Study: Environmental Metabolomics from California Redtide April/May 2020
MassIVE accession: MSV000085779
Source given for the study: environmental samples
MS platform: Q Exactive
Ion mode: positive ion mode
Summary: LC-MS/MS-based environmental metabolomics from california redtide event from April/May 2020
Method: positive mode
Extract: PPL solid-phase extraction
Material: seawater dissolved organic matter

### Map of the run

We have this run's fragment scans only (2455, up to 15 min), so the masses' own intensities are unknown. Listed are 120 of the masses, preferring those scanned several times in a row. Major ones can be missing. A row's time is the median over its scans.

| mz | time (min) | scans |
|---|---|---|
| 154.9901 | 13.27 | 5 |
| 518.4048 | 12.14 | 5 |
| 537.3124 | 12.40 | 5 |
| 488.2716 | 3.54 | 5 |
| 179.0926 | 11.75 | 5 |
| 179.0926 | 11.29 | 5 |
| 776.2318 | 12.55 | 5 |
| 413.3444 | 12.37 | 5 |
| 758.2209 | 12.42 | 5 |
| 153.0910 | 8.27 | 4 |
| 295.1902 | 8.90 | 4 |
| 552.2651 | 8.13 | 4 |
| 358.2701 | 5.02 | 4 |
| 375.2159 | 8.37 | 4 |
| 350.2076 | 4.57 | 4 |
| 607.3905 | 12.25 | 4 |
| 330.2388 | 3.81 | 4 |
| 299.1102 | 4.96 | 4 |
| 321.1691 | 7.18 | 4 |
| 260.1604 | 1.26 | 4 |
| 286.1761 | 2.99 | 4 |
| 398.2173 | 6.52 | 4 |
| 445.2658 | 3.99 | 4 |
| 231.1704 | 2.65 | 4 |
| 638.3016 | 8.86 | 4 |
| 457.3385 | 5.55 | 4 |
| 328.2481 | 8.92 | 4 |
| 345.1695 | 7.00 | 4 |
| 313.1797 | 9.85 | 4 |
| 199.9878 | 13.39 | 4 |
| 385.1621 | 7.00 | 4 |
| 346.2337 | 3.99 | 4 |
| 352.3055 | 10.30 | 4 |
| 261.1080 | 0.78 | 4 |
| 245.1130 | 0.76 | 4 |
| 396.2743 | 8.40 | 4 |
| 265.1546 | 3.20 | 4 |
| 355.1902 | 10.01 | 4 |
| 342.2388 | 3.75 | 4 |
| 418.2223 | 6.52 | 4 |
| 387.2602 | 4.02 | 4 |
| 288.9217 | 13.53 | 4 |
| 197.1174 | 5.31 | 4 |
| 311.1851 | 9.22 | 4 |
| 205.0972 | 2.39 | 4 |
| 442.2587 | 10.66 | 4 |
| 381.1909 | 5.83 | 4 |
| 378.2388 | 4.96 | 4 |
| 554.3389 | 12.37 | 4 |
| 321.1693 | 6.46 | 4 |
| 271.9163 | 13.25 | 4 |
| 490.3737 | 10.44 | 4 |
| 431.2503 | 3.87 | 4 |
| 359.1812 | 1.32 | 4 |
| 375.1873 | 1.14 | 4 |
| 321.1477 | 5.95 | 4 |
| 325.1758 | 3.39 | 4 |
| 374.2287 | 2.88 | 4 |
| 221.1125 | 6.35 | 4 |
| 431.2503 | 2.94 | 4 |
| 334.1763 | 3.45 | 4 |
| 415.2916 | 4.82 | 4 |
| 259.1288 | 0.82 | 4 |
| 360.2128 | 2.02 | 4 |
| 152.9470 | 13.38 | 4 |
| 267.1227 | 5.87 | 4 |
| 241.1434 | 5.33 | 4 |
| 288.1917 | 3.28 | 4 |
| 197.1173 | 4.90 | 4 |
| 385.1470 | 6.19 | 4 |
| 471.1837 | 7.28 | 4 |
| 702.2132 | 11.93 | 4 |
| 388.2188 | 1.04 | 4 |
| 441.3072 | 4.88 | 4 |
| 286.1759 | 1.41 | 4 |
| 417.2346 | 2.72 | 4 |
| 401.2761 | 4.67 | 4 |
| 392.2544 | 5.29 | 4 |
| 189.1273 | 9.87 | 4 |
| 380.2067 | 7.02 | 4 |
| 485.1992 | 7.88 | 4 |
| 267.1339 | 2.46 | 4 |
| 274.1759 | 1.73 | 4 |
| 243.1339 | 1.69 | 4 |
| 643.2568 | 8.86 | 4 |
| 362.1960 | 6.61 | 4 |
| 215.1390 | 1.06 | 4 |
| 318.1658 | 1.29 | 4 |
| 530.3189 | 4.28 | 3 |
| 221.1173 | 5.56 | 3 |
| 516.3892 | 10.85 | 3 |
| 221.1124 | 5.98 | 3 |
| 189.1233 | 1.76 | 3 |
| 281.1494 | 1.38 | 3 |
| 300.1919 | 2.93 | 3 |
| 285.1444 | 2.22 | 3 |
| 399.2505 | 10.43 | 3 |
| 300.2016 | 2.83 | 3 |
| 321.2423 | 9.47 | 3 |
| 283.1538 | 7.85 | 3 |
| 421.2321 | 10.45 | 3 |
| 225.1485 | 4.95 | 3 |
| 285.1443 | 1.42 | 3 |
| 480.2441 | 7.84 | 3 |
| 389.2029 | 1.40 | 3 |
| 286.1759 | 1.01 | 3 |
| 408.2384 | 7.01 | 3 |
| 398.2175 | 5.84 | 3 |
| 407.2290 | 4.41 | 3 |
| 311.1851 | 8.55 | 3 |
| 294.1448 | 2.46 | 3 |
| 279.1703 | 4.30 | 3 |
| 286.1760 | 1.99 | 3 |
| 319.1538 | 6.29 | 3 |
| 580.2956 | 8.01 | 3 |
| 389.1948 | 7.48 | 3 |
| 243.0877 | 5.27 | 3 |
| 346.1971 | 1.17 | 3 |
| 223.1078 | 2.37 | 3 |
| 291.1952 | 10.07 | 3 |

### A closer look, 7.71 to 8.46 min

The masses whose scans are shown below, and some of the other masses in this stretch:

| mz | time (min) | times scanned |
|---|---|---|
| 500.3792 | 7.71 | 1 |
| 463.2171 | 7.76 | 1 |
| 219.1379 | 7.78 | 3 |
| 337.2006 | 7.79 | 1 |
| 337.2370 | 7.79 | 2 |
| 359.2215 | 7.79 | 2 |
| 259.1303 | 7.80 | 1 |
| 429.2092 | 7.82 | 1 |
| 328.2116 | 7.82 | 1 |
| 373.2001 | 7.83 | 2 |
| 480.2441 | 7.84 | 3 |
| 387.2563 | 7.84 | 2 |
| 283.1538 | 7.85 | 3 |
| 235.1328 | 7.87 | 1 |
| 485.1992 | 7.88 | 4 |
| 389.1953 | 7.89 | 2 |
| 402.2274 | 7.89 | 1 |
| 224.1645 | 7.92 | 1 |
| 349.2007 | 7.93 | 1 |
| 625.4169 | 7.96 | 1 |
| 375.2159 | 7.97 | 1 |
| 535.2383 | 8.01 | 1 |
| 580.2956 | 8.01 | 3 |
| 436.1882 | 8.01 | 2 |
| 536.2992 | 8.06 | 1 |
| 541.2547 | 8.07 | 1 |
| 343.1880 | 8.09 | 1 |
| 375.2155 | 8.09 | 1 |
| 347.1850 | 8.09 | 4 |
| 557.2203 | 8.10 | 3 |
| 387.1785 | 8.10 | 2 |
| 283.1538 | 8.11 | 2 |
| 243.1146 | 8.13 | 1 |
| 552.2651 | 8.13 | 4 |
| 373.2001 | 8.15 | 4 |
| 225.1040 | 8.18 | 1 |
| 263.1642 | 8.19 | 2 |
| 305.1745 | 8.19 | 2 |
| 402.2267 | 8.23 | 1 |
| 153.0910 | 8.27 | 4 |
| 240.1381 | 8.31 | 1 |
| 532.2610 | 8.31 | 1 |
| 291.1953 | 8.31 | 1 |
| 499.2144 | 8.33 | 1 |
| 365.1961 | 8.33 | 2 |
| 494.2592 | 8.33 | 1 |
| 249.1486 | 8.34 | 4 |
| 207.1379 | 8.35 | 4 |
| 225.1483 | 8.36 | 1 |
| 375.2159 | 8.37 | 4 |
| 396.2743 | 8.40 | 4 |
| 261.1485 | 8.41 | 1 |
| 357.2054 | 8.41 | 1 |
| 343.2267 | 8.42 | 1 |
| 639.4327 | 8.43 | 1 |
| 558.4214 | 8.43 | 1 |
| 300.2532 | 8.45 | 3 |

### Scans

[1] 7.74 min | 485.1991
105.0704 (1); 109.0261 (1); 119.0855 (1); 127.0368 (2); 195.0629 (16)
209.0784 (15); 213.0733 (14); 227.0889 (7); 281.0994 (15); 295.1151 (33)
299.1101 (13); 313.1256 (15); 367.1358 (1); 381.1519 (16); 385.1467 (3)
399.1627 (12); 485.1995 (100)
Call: Ion C21H34NaO11+, likely [M+Na]+ of C21H34O11; structure open. Class: Carboxylic acids and derivatives.
Peaks: 485.1995 precursor; 399.1627 C17H28NaO9+ (loss of C4H6O2); 385.1467 C16H26NaO9+; 381.1519 C17H26NaO8+; 313.1256 C13H22NaO7+; 299.1101 C12H20NaO7+; 295.1151 C13H20NaO6+; 281.0994 C12H18NaO6+; 227.0889 C9H16NaO5+; 213.0733 C8H14NaO5+; 209.0784 C9H14NaO4+; 195.0629 C8H12NaO4+; 127.0368 C4H8NaO3+
Ranked candidates for C21H34O11 [M+Na]+: 0.23 COC(=O)CC(C)OC(=O)CC(C)OC(=O)CC(C)OC(=O)CC(C)OC(=O)CC(C)O (in silico); 0.77 other

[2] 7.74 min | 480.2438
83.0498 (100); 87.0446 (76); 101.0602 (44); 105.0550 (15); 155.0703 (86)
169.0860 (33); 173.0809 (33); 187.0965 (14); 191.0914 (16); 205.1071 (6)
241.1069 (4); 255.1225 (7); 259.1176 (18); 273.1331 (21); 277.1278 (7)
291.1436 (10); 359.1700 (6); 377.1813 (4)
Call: Comes out with scan 1, and the two masses fit one molecule, C21H34O11, as [M+Na]+ there and [M+NH4]+ here. That would make the ion C21H38NO11+.
Peaks: 377.1813 C17H29O9+; 359.1700 C17H27O8+; 291.1436 C13H23O7+; 277.1278 C12H21O7+; 273.1331 C13H21O6+; 259.1176 C12H19O6+; 255.1225 C13H19O5+; 241.1069 C12H17O5+; 205.1071 C9H17O5+; 191.0914 C8H15O5+; 187.0965 C9H15O4+; 173.0809 C8H13O4+; 169.0860 C9H13O3+; 155.0703 C8H11O3+; 105.0550 C4H9O3+; 101.0602 C5H9O2+; 87.0446 C4H7O2+; 83.0498 C5H7O+

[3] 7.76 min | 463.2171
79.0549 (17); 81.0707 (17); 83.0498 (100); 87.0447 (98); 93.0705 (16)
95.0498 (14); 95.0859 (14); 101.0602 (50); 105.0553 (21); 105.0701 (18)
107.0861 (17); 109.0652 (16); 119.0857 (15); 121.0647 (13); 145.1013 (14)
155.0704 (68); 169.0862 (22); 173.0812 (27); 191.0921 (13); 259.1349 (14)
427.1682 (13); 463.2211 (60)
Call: Small ions: 173.0812 C8H13O4+, 169.0862 C9H13O3+, 155.0704 C8H11O3+, 145.1013 C11H13+, 121.0647 C8H9O+, 119.0857 C9H11+, 109.0652 C7H9O+, 107.0861 C8H11+, 105.0701 C8H9+, 105.0553 C4H9O3+, 101.0602 C5H9O2+, 95.0859 C7H11+, 93.0705 C7H9+, 87.0447 C4H7O2+. Formula: undetermined. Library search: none.

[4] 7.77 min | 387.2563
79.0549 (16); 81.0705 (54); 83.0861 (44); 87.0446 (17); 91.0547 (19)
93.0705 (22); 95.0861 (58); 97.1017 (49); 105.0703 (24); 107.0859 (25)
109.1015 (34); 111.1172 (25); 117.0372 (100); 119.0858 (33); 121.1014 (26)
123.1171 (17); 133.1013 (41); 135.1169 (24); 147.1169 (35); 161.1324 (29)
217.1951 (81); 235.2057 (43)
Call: Ion C21H39O4S+; neutral C21H38O4S, RDBE 3; structure open.
Peaks: 235.2057 C16H27O+; 217.1951 C16H25+; 161.1324 C12H17+; 147.1169 C11H15+; 135.1169 C10H15+; 133.1013 C10H13+; 123.1171 C9H15+; 121.1014 C9H13+; 119.0858 C9H11+; 117.0372 C5H9OS+; 111.1172 C8H15+; 109.1015 C8H13+; 107.0859 C8H11+; 105.0703 C8H9+; 97.1017 C7H13+; 95.0861 C7H11+; 93.0705 C7H9+; 91.0547 C7H7+; 87.0446 C4H7O2+; 83.0861 C6H11+; 81.0705 C6H9+; 79.0549 C6H7+

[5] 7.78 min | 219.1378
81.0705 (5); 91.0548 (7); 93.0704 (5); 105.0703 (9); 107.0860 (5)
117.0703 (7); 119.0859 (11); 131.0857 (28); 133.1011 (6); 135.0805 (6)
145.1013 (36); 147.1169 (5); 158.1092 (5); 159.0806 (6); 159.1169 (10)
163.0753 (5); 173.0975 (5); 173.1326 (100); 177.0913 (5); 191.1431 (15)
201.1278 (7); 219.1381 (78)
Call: Level 3: related to the [M+H-H2O]+ ion of parthenolide, C=C1C(=O)OC2C1CCC(C)=CCCC1(C)OC21, with -C (-12.0000 Da). Ion formula C14H19O2+. Treat the relationship as a lead only.
Peaks: 219.1381 precursor; 201.1278 C14H17O+ (loss of H2O); 191.1431 C13H19O+ (loss of CO); 177.0913 C11H13O2+ (loss of C3H6); 173.1326 C13H17+ (loss of CH2O2); 163.0753 C10H11O2+ (loss of C4H8); 159.1169 C12H15+ (loss of C2H4O2); 159.0806 C11H11O+ (loss of C3H8O); 147.1169 C11H15+ (loss of C3H4O2); 145.1013 C11H13+ (loss of C3H6O2); 135.0805 C9H11O+ (loss of C5H8O); 133.1011 C10H13+ (loss of C4H6O2); 131.0857 C10H11+ (loss of C4H8O2); 119.0859 C9H11+; 117.0703 C9H9+; 107.0860 C8H11+; 105.0703 C8H9+; 93.0704 C7H9+; 91.0548 C7H7+; 81.0705 C6H9+

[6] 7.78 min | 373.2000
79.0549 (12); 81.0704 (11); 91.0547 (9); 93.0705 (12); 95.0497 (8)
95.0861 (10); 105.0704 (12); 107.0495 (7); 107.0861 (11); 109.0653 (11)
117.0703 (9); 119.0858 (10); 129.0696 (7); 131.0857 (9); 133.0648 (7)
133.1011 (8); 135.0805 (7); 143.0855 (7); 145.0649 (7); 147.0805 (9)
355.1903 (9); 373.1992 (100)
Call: Ion formula C22H29O5+; adduct and structure open.
Peaks: 373.1992 precursor; 355.1903 C22H27O4+ (loss of H2O); 147.0805 C10H11O+; 145.0649 C10H9O+; 143.0855 C11H11+; 135.0805 C9H11O+; 133.1011 C10H13+; 133.0648 C9H9O+; 131.0857 C10H11+; 129.0696 C10H9+; 119.0858 C9H11+; 117.0703 C9H9+; 109.0653 C7H9O+; 107.0861 C8H11+; 107.0495 C7H7O+; 105.0704 C8H9+; 95.0861 C7H11+; 95.0497 C6H7O+; 93.0705 C7H9+; 91.0547 C7H7+; 81.0704 C6H9+; 79.0549 C6H7+

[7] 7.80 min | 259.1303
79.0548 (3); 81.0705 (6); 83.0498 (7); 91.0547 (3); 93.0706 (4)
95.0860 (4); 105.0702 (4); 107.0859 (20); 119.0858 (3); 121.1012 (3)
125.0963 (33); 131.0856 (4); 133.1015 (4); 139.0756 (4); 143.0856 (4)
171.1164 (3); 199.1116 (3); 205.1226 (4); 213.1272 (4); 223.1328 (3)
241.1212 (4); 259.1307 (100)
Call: Ion C14H20NaO3+, likely [M+Na]+ of C14H20O3; structure open.
Peaks: 259.1307 precursor; 223.1328 C13H19O3+ (loss of CHNa); 205.1226 C13H17O2+ (loss of CH3NaO); 199.1116 C14H15O+; 171.1164 C13H15+; 143.0856 C11H11+; 139.0756 C8H11O2+; 133.1015 C10H13+; 131.0856 C10H11+; 125.0963 C8H13O+; 121.1012 C9H13+; 119.0858 C9H11+; 107.0859 C8H11+; 105.0702 C8H9+; 95.0860 C7H11+; 93.0706 C7H9+; 91.0547 C7H7+; 83.0498 C5H7O+; 81.0705 C6H9+; 79.0548 C6H7+

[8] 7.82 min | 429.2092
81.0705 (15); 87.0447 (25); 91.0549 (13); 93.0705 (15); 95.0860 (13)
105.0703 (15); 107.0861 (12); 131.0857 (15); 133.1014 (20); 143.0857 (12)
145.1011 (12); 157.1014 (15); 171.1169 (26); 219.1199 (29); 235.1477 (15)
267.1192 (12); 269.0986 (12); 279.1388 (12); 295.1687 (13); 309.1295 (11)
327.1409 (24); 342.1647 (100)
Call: Best ion formula, uncertain: C25H33O4S+.
Peaks: 342.1647 C21H26O2S+•; 327.1409 C20H23O2S+; 295.1687 C20H23O2+; 279.1388 C19H19O2+; 235.1477 C18H19+; 219.1199 C14H19S+; 171.1169 C13H15+; 157.1014 C12H13+; 145.1011 C11H13+; 143.0857 C11H11+; 133.1014 C10H13+; 131.0857 C10H11+; 107.0861 C8H11+; 105.0703 C8H9+; 95.0860 C7H11+; 93.0705 C7H9+; 91.0549 C7H7+; 87.0447 C4H7O2+; 81.0705 C6H9+

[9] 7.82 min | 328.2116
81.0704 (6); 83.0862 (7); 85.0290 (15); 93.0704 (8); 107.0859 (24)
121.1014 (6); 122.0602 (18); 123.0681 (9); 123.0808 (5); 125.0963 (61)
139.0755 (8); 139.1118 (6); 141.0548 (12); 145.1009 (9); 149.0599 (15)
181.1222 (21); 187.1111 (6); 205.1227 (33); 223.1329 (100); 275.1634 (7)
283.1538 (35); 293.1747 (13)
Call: Ion C17H30NO5+, likely [M+NH4]+ of C17H26O5; structure open.
Peaks: 293.1747 C17H25O4+ (loss of H2O + NH3); 283.1538 C15H23O5+ (loss of C2H7N); 223.1329 C13H19O3+; 181.1222 C11H17O2+; 149.0599 C9H9O2+; 145.1009 C11H13+; 141.0548 C7H9O3+; 139.1118 C9H15O+; 139.0755 C8H11O2+; 125.0963 C8H13O+; 123.0808 C8H11O+; 121.1014 C9H13+; 107.0859 C8H11+; 93.0704 C7H9+; 85.0290 C4H5O2+; 83.0862 C6H11+; 81.0704 C6H9+

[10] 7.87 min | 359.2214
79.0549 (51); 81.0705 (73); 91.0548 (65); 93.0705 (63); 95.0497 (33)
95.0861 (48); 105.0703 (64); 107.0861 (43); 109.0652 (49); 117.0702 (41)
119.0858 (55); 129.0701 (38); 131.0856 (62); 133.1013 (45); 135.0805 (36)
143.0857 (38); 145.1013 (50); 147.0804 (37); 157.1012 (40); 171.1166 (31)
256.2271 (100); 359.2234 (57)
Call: Ion C22H31O4+, likely [M+H]+ of C22H30O4; structure open.
Peaks: 359.2234 precursor; 171.1166 C13H15+; 157.1012 C12H13+; 147.0804 C10H11O+; 145.1013 C11H13+; 143.0857 C11H11+; 135.0805 C9H11O+; 133.1013 C10H13+; 131.0856 C10H11+; 129.0701 C10H9+; 119.0858 C9H11+; 117.0702 C9H9+; 109.0652 C7H9O+; 107.0861 C8H11+; 105.0703 C8H9+; 95.0861 C7H11+; 95.0497 C6H7O+; 93.0705 C7H9+; 91.0548 C7H7+; 81.0705 C6H9+; 79.0549 C6H7+
Ranked candidates for C22H30O4 [M+H]+: 0.24 Canrenoic acid, CC12CCC(=O)C=C1C=CC1C2CCC2(C)C1CCC2(O)CCC(=O)O; 0.04 13-epi-13-J4-NeuroP, CCC1C(=O)C=CC1C=CC(O)CC=CCC=CCC=CCCC(=O)O; 0.72 other

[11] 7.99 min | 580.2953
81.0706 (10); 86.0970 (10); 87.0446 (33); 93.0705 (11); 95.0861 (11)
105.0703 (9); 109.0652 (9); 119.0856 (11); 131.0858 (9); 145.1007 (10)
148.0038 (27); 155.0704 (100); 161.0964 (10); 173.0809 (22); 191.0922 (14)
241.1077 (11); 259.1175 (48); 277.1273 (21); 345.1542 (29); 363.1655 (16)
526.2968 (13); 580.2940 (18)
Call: Ion formula C26H46NO13+; adduct and structure open. Class: Carboxylic acids and derivatives.
Peaks: 580.2940 precursor; 363.1655 C16H27O9+; 345.1542 C16H25O8+; 259.1175 C12H19O6+; 241.1077 C12H17O5+; 191.0922 C8H15O5+; 173.0809 C8H13O4+; 161.0964 C11H13O+; 155.0704 C8H11O3+; 145.1007 C11H13+; 131.0858 C10H11+; 119.0856 C9H11+; 109.0652 C7H9O+; 105.0703 C8H9+; 95.0861 C7H11+; 93.0705 C7H9+; 87.0446 C4H7O2+; 81.0706 C6H9+

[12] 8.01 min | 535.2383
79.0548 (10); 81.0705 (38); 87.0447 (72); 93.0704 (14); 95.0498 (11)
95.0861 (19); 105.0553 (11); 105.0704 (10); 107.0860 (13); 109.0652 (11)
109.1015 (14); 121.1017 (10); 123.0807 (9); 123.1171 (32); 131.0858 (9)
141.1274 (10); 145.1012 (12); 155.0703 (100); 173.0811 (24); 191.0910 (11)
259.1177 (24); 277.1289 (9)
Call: Likely CC(O)CC(=O)OC(C)CC(=O)OC(C)CC(=O)OC(C)CC(=O)OC(C)CC(=O)OC(C)CC(=O)O (C24H38O13, [M+H]+). Class: Carboxylic acids and derivatives.
Peaks: 277.1289 C12H21O7+; 259.1177 C12H19O6+; 191.0910 C8H15O5+; 173.0811 C8H13O4+; 155.0703 C8H11O3+; 145.1012 C11H13+; 141.1274 C9H17O+; 131.0858 C10H11+; 123.1171 C9H15+; 123.0807 C8H11O+; 121.1017 C9H13+; 109.1015 C8H13+; 109.0652 C7H9O+; 107.0860 C8H11+; 105.0704 C8H9+; 105.0553 C4H9O3+; 95.0861 C7H11+; 95.0498 C6H7O+; 93.0704 C7H9+; 87.0447 C4H7O2+; 81.0705 C6H9+; 79.0548 C6H7+
Ranked candidates for C24H38O13 [M+H]+: 0.71 CC(O)CC(=O)OC(C)CC(=O)OC(C)CC(=O)OC(C)CC(=O)OC(C)CC(=O)OC(C)CC(=O)O; 0.29 other

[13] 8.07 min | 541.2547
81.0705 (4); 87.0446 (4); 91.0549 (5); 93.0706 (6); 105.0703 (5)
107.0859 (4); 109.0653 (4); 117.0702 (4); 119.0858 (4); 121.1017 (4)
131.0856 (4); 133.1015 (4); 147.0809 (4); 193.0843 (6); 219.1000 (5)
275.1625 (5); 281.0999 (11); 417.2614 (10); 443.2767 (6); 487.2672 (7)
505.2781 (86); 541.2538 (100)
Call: Neutral losses: HCl to 505.2781. Small ions: 105.0703 C8H9+. Formula: undetermined. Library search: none.

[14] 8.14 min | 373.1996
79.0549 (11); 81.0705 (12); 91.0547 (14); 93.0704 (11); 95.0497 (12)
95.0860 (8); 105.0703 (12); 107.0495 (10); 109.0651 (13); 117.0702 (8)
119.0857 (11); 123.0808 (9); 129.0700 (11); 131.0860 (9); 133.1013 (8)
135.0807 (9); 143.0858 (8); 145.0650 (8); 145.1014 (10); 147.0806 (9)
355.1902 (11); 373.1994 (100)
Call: Best ion formula, uncertain: C22H29O5+. This scan alone may not settle the call.
Peaks: 373.1994 precursor; 355.1902 C22H27O4+ (loss of H2O); 147.0806 C10H11O+; 145.1014 C11H13+; 145.0650 C10H9O+; 143.0858 C11H11+; 135.0807 C9H11O+; 133.1013 C10H13+; 131.0860 C10H11+; 129.0700 C10H9+; 123.0808 C8H11O+; 119.0857 C9H11+; 117.0702 C9H9+; 109.0651 C7H9O+; 107.0495 C7H7O+; 105.0703 C8H9+; 95.0860 C7H11+; 95.0497 C6H7O+; 93.0704 C7H9+; 91.0547 C7H7+; 81.0705 C6H9+; 79.0549 C6H7+
Ranked candidates for C22H28O5 [M+H]+: 0.15 meprednisone, CC1CC2C3CCC4=CC(=O)C=CC4(C)C3C(=O)CC2(C)C1(O)C(=O)CO; 0.03 Pyrethrin II, C=CC=CCC1=C(C)C(OC(=O)C2C(C=C(C)C(=O)OC)C2(C)C)CC1=O; 0.82 other

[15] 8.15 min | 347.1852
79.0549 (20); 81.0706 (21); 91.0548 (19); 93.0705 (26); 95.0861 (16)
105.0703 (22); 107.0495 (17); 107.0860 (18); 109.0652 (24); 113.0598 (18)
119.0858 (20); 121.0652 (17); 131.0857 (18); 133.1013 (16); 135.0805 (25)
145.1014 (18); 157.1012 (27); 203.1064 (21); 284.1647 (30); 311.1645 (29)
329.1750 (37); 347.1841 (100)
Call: Ion formula C20H27O5+; adduct and structure open.
Peaks: 347.1841 precursor; 329.1750 C20H25O4+ (loss of H2O); 311.1645 C20H23O3+ (loss of 2 H2O); 203.1064 C13H15O2+; 157.1012 C12H13+; 145.1014 C11H13+; 135.0805 C9H11O+; 133.1013 C10H13+; 131.0857 C10H11+; 121.0652 C8H9O+; 119.0858 C9H11+; 113.0598 C6H9O2+; 109.0652 C7H9O+; 107.0860 C8H11+; 107.0495 C7H7O+; 105.0703 C8H9+; 95.0861 C7H11+; 93.0705 C7H9+; 91.0548 C7H7+; 81.0706 C6H9+; 79.0549 C6H7+

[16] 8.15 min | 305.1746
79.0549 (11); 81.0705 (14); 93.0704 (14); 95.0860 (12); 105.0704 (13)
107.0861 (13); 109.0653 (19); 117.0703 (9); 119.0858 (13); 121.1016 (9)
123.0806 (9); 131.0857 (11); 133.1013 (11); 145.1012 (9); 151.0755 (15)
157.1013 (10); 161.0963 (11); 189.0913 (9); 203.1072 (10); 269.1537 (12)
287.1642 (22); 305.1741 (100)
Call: Level 3: related to the [M+H-H2O]+ ion of 12,15-dihydroxy-7-methyl-8-oxabicyclo[11.3.0]hexadeca-2,10-dien-9-one, CC1CCCC=CC2CC(O)CC2C(O)C=CC(=O)O1, with +C2H2O (+42.0106 Da). That gives C18H25O4+. Probably an acetyl group added; the site is not known. Treat the relationship as a lead only.
Peaks: 305.1741 precursor; 287.1642 C18H23O3+ (loss of H2O); 269.1537 C18H21O2+ (loss of 2 H2O); 189.0913 C12H13O2+; 161.0963 C11H13O+; 157.1013 C12H13+; 151.0755 C9H11O2+; 145.1012 C11H13+; 133.1013 C10H13+; 131.0857 C10H11+; 123.0806 C8H11O+; 121.1016 C9H13+; 119.0858 C9H11+; 117.0703 C9H9+; 109.0653 C7H9O+; 107.0861 C8H11+; 105.0704 C8H9+; 95.0860 C7H11+; 93.0704 C7H9+; 81.0705 C6H9+; 79.0549 C6H7+

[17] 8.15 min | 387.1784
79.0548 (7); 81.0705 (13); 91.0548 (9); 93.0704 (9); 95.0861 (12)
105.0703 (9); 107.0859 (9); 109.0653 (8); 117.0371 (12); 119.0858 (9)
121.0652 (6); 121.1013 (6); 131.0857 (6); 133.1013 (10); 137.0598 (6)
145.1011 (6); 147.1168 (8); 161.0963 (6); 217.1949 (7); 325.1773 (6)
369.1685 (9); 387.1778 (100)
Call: Ion C20H28NaO6+, likely [M+Na]+ of C20H28O6; structure open. This scan alone may not settle the call.
Peaks: 387.1778 precursor; 369.1685 C20H26NaO5+ (loss of H2O); 325.1773 C19H26NaO3+ (loss of CH2O3); 217.1949 C16H25+; 161.0963 C11H13O+; 147.1168 C11H15+; 145.1011 C11H13+; 137.0598 C8H9O2+; 133.1013 C10H13+; 131.0857 C10H11+; 121.1013 C9H13+; 121.0652 C8H9O+; 119.0858 C9H11+; 109.0653 C7H9O+; 107.0859 C8H11+; 105.0703 C8H9+; 95.0861 C7H11+; 93.0704 C7H9+; 91.0548 C7H7+; 81.0705 C6H9+; 79.0548 C6H7+

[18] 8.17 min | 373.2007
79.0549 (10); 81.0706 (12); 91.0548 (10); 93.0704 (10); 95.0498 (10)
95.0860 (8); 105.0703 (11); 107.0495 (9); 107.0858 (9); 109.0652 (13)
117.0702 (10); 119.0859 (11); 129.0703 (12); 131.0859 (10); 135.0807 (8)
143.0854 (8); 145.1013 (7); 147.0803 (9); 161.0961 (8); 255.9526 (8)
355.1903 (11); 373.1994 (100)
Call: Ion formula C22H29O5+; adduct and structure open.
Peaks: 373.1994 precursor; 355.1903 C22H27O4+ (loss of H2O); 161.0961 C11H13O+; 147.0803 C10H11O+; 145.1013 C11H13+; 143.0854 C11H11+; 135.0807 C9H11O+; 131.0859 C10H11+; 129.0703 C10H9+; 119.0859 C9H11+; 117.0702 C9H9+; 109.0652 C7H9O+; 107.0858 C8H11+; 107.0495 C7H7O+; 105.0703 C8H9+; 95.0860 C7H11+; 95.0498 C6H7O+; 93.0704 C7H9+; 91.0548 C7H7+; 81.0706 C6H9+; 79.0549 C6H7+

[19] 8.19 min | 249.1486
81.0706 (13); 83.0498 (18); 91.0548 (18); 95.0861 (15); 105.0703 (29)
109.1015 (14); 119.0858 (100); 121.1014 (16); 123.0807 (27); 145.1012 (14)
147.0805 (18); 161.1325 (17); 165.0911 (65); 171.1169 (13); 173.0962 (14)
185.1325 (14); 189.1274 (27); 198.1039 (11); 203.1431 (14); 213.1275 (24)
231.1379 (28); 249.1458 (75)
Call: [M+H]+ of C15H20O3. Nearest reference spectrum parthenolide, C=C1C(=O)OC2C1CCC(C)=CCCC1(C)OC21; the fit is partial, so an isomer is as likely. The isomer Damsin (C=C1C(=O)OC2C1CCC(C)C1CCC(=O)C12C) fits about as well. Class: Lipids and lipid-like molecules / Prenol lipids.
Peaks: 231.1379 C15H19O2+ (loss of H2O); 213.1275 C15H17O+ (loss of 2 H2O); 203.1431 C14H19O+ (loss of CH2O2); 189.1274 C13H17O+ (loss of C2H4O2); 185.1325 C14H17+ (loss of CH2O2 + H2O); 173.0962 C12H13O+ (loss of C3H8O2); 171.1169 C13H15+ (loss of C2H6O3); 161.1325 C12H17+ (loss of C3H4O3); 147.0805 C10H11O+; 145.1012 C11H13+; 123.0807 C8H11O+; 121.1014 C9H13+; 119.0858 C9H11+; 109.1015 C8H13+; 105.0703 C8H9+; 95.0861 C7H11+; 91.0548 C7H7+; 81.0706 C6H9+

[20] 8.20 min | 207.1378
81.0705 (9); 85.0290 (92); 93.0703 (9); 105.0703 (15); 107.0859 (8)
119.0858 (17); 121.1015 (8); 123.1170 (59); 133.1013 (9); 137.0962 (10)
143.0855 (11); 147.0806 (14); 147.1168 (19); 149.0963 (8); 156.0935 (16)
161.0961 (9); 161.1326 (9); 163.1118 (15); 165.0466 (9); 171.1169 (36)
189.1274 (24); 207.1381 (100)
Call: Ion formula C13H19O2+; adduct and structure open.
Peaks: 207.1381 precursor; 189.1274 C13H17O+ (loss of H2O); 171.1169 C13H15+ (loss of 2 H2O); 163.1118 C11H15O+ (loss of C2H4O); 161.1326 C12H17+ (loss of CH2O2); 161.0961 C11H13O+ (loss of C2H6O); 156.0935 C12H12+•; 149.0963 C10H13O+ (loss of C3H6O); 147.1168 C11H15+ (loss of C2H4O2); 147.0806 C10H11O+ (loss of C3H8O); 143.0855 C11H11+; 137.0962 C9H13O+ (loss of C4H6O); 133.1013 C10H13+ (loss of C3H6O2); 123.1170 C9H15+ (loss of C4H4O2); 121.1015 C9H13+ (loss of C4H6O2); 119.0858 C9H11+ (loss of C4H8O2); 107.0859 C8H11+; 105.0703 C8H9+; 93.0703 C7H9+; 85.0290 C4H5O2+; 81.0705 C6H9+

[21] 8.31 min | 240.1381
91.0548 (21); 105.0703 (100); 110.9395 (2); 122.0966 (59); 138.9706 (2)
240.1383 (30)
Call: Likely 2-phenyl-N-(2-phenylethyl)acetamide, O=C(Cc1ccccc1)NCCc1ccccc1 (C16H17NO, [M+H]+). Class: Benzene and substituted derivatives.
Peaks: 240.1383 precursor; 122.0966 C8H12N+ (piece *NCCc1ccccc1); 105.0703 C8H9+ (piece *CCc1ccccc1); 91.0548 C7H7+ benzyl/tropylium
Ranked candidates for C16H17NO [M+H]+: 0.72 2-phenyl-N-(2-phenylethyl)acetamide, O=C(Cc1ccccc1)NCCc1ccccc1; 0.28 other

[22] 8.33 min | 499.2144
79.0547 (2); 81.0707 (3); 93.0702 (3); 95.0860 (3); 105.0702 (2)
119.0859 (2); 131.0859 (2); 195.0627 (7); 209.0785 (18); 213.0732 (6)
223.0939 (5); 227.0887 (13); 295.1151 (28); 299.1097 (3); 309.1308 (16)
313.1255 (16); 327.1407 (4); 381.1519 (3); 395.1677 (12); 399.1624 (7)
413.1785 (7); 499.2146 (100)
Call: Ion C22H36NaO11+, likely [M+Na]+ of C22H36O11; structure open.
Peaks: 499.2146 precursor; 413.1785 C18H30NaO9+ (loss of C4H6O2); 399.1624 C17H28NaO9+; 395.1677 C18H28NaO8+; 381.1519 C17H26NaO8+; 313.1255 C13H22NaO7+; 309.1308 C14H22NaO6+; 299.1097 C12H20NaO7+; 295.1151 C13H20NaO6+; 227.0887 C9H16NaO5+; 223.0939 C10H16NaO4+; 213.0732 C8H14NaO5+; 209.0785 C9H14NaO4+; 195.0627 C8H12NaO4+; 131.0859 C10H11+; 119.0859 C9H11+; 105.0702 C8H9+; 95.0860 C7H11+; 93.0702 C7H9+; 81.0707 C6H9+; 79.0547 C6H7+

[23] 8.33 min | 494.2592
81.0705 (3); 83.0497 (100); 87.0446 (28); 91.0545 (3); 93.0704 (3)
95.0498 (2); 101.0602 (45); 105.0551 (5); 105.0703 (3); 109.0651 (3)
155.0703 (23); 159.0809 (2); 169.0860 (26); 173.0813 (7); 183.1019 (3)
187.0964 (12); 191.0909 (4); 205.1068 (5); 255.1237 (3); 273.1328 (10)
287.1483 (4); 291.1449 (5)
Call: Appears at about the same time as scan 22, and together they fit one molecule, C22H36O11, as [M+Na]+ there and [M+NH4]+ here. That would make the ion C22H40NO11+.
Peaks: 291.1449 C13H23O7+; 273.1328 C13H21O6+; 205.1068 C9H17O5+; 187.0964 C9H15O4+; 173.0813 C8H13O4+; 169.0860 C9H13O3+; 155.0703 C8H11O3+; 105.0551 C4H9O3+; 101.0602 C5H9O2+; 87.0446 C4H7O2+; 83.0497 C5H7O+

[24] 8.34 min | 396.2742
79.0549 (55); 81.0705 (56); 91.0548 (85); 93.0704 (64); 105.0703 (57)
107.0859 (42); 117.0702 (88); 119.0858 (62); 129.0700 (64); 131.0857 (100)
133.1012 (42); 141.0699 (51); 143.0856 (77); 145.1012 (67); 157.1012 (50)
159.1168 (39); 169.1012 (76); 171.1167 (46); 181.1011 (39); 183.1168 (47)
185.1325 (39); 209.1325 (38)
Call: Ion formula C22H38NO5+; adduct and structure open.
Peaks: 209.1325 C16H17+; 185.1325 C14H17+; 183.1168 C14H15+; 181.1011 C14H13+; 171.1167 C13H15+; 169.1012 C13H13+; 159.1168 C12H15+; 157.1012 C12H13+; 145.1012 C11H13+; 143.0856 C11H11+; 141.0699 C11H9+; 133.1012 C10H13+; 131.0857 C10H11+; 129.0700 C10H9+; 119.0858 C9H11+; 117.0702 C9H9+; 107.0859 C8H11+; 105.0703 C8H9+; 93.0704 C7H9+; 91.0548 C7H7+; 81.0705 C6H9+; 79.0549 C6H7+

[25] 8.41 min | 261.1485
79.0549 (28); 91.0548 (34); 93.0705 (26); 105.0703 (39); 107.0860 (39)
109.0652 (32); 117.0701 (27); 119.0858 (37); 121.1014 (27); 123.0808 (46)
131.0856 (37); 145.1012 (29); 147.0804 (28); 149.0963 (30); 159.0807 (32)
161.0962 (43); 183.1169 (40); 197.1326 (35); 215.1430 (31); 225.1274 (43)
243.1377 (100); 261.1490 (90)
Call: Ion formula C16H21O3+; adduct and structure open.
Peaks: 261.1490 precursor; 243.1377 C16H19O2+ (loss of H2O); 225.1274 C16H17O+ (loss of 2 H2O); 215.1430 C15H19O+ (loss of CH2O2); 197.1326 C15H17+ (loss of CH2O2 + H2O); 183.1169 C14H15+ (loss of C2H6O3); 161.0962 C11H13O+; 159.0807 C11H11O+; 149.0963 C10H13O+; 147.0804 C10H11O+; 145.1012 C11H13+; 131.0856 C10H11+; 123.0808 C8H11O+; 121.1014 C9H13+; 119.0858 C9H11+; 117.0701 C9H9+; 109.0652 C7H9O+; 107.0860 C8H11+; 105.0703 C8H9+; 93.0705 C7H9+; 91.0548 C7H7+; 79.0549 C6H7+

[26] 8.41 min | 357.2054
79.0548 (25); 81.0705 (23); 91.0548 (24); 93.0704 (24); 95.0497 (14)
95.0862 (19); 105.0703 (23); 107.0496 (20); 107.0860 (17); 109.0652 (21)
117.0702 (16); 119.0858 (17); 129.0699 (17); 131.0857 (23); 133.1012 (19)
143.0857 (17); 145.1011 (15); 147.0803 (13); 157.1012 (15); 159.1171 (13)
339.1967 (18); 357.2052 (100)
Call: Ion formula C22H29O4+; adduct and structure open.
Peaks: 357.2052 precursor; 339.1967 C22H27O3+ (loss of H2O); 159.1171 C12H15+; 157.1012 C12H13+; 147.0803 C10H11O+; 145.1011 C11H13+; 143.0857 C11H11+; 133.1012 C10H13+; 131.0857 C10H11+; 129.0699 C10H9+; 119.0858 C9H11+; 117.0702 C9H9+; 109.0652 C7H9O+; 107.0860 C8H11+; 107.0496 C7H7O+; 105.0703 C8H9+; 95.0862 C7H11+; 95.0497 C6H7O+; 93.0704 C7H9+; 91.0548 C7H7+; 81.0705 C6H9+; 79.0548 C6H7+

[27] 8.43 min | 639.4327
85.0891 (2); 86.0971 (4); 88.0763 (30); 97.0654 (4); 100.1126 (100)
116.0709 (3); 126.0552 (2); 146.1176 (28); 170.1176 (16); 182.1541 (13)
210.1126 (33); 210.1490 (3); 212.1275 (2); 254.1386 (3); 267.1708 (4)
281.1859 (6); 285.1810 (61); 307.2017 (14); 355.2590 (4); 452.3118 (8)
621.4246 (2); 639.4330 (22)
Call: Ion C33H59N4O8+, likely [M+H]+ of C33H58N4O8; structure open. Class: Peptidomimetics.
Peaks: 639.4330 precursor; 452.3118 C24H42N3O5+; 355.2590 C19H35N2O4+; 307.2017 C17H27N2O3+; 285.1810 C14H25N2O4+; 281.1859 C15H25N2O3+; 267.1708 C14H23N2O3+; 210.1126 C11H16NO3+; 182.1541 C11H20NO+; 170.1176 C9H16NO2+; 146.1176 C7H16NO2+; 100.1126 C6H14N+; 97.0654 C6H9O+; 88.0763 C4H10NO+

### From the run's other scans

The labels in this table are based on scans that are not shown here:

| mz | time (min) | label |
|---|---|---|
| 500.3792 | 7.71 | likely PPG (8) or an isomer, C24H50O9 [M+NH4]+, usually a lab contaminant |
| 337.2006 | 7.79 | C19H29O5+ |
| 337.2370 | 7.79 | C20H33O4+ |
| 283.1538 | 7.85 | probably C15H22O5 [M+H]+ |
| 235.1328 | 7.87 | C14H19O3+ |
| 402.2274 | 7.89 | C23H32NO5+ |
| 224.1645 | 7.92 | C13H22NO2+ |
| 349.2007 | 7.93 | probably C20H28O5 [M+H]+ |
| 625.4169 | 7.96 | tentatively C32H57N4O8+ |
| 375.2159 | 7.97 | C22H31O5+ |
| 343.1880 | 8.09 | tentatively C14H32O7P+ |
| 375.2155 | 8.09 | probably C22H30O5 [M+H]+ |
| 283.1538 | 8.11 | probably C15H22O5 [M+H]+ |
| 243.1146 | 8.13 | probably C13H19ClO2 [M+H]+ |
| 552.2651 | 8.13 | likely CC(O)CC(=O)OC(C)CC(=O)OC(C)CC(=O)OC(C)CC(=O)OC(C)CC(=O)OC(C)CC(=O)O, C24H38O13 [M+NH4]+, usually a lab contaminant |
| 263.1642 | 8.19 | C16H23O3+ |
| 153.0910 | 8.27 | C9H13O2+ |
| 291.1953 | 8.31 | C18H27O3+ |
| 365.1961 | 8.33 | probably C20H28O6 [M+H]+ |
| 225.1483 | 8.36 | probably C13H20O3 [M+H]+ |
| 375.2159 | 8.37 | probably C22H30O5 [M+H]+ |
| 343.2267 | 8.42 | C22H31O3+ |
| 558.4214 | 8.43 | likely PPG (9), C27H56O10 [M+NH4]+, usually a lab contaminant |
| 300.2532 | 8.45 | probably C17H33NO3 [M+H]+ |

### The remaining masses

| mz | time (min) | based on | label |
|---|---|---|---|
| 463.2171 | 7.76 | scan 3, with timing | probably [M+H]+ of the molecule that gives 480.2441 (C21H34O11) |
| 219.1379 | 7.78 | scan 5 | C14H19O2+ |
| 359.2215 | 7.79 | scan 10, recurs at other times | probably C22H30O4 [M+H]+ (perhaps background, or a peak's tail) |
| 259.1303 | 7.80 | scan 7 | probably C14H20O3 [M+Na]+ |
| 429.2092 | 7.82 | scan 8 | tentatively C25H33O4S+ |
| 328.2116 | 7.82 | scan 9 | probably C17H26O5 [M+NH4]+ |
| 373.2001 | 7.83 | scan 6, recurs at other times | C22H29O5+ (perhaps background, or a peak's tail) |
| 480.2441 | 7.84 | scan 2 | probably C21H34O11 [M+NH4]+ |
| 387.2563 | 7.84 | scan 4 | C21H39O4S+ |
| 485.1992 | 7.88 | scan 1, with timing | probably [M+Na]+ of the molecule that gives 480.2441 (C21H34O11) |
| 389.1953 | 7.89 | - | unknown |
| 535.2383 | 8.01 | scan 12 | likely CC(O)CC(=O)OC(C)CC(=O)OC(C)CC(=O)OC(C)CC(=O)OC(C)CC(=O)OC(C)CC(=O)O, C24H38O13 [M+H]+, usually a lab contaminant |
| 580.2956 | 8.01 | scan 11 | C26H46NO13+ |
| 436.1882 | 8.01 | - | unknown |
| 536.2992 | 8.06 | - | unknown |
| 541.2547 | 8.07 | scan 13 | unknown |
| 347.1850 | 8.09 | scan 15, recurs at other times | C20H27O5+ (perhaps background, or a peak's tail) |
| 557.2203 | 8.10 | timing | probably [M+Na]+ of the molecule that gives 552.2651 (C24H38O13), usually a lab contaminant |
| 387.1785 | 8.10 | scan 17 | probably C20H28O6 [M+Na]+ |
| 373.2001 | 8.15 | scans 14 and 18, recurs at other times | tentatively C22H29O5+ (perhaps background, or a peak's tail) |
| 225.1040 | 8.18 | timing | probably [M+H-H2O]+ of the molecule that gives 243.1146 (C13H19ClO2) |
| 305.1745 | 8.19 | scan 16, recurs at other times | C18H25O4+ (perhaps background, or a peak's tail) |
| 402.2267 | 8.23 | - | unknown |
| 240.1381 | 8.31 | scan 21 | likely 2-phenyl-N-(2-phenylethyl)acetamide, C16H17NO [M+H]+ |
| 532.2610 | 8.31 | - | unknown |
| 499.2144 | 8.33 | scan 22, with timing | probably [M+Na]+ of the molecule that gives 494.2592 (C22H36O11) |
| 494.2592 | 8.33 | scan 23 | probably C22H36O11 [M+NH4]+ |
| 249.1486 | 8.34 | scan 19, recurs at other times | tentatively parthenolide or an isomer, C15H20O3 [M+H]+ (perhaps background, or a peak's tail) |
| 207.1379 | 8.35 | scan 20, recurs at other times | C13H19O2+ (perhaps background, or a peak's tail) |
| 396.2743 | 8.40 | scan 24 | C22H38NO5+ |
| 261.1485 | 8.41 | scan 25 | C16H21O3+ |
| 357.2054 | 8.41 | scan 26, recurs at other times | C22H29O4+ (perhaps background, or a peak's tail) |
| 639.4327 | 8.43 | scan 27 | probably C33H58N4O8 [M+H]+ |

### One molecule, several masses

- At 7.84 min, 3 masses probably come from one molecule, C21H34O11: 480.2441 [M+NH4]+, 463.2171 [M+H]+ and 485.1992 [M+Na]+.
- At 8.13 min, 2 masses probably come from one molecule, C13H19ClO2: 243.1146 [M+H]+ and 225.1040 [M+H-H2O]+.
- At 8.13 min, 2 masses probably come from one molecule, likely CC(O)CC(=O)OC(C)CC(=O)OC(C)CC(=O)OC(C)CC(=O)OC(C)CC(=O)OC(C)CC(=O)O (C24H38O13), usually a lab contaminant: 552.2651 [M+NH4]+ and 557.2203 [M+Na]+.
- At 8.33 min, 2 masses probably come from one molecule, C22H36O11: 494.2592 [M+NH4]+ and 499.2144 [M+Na]+.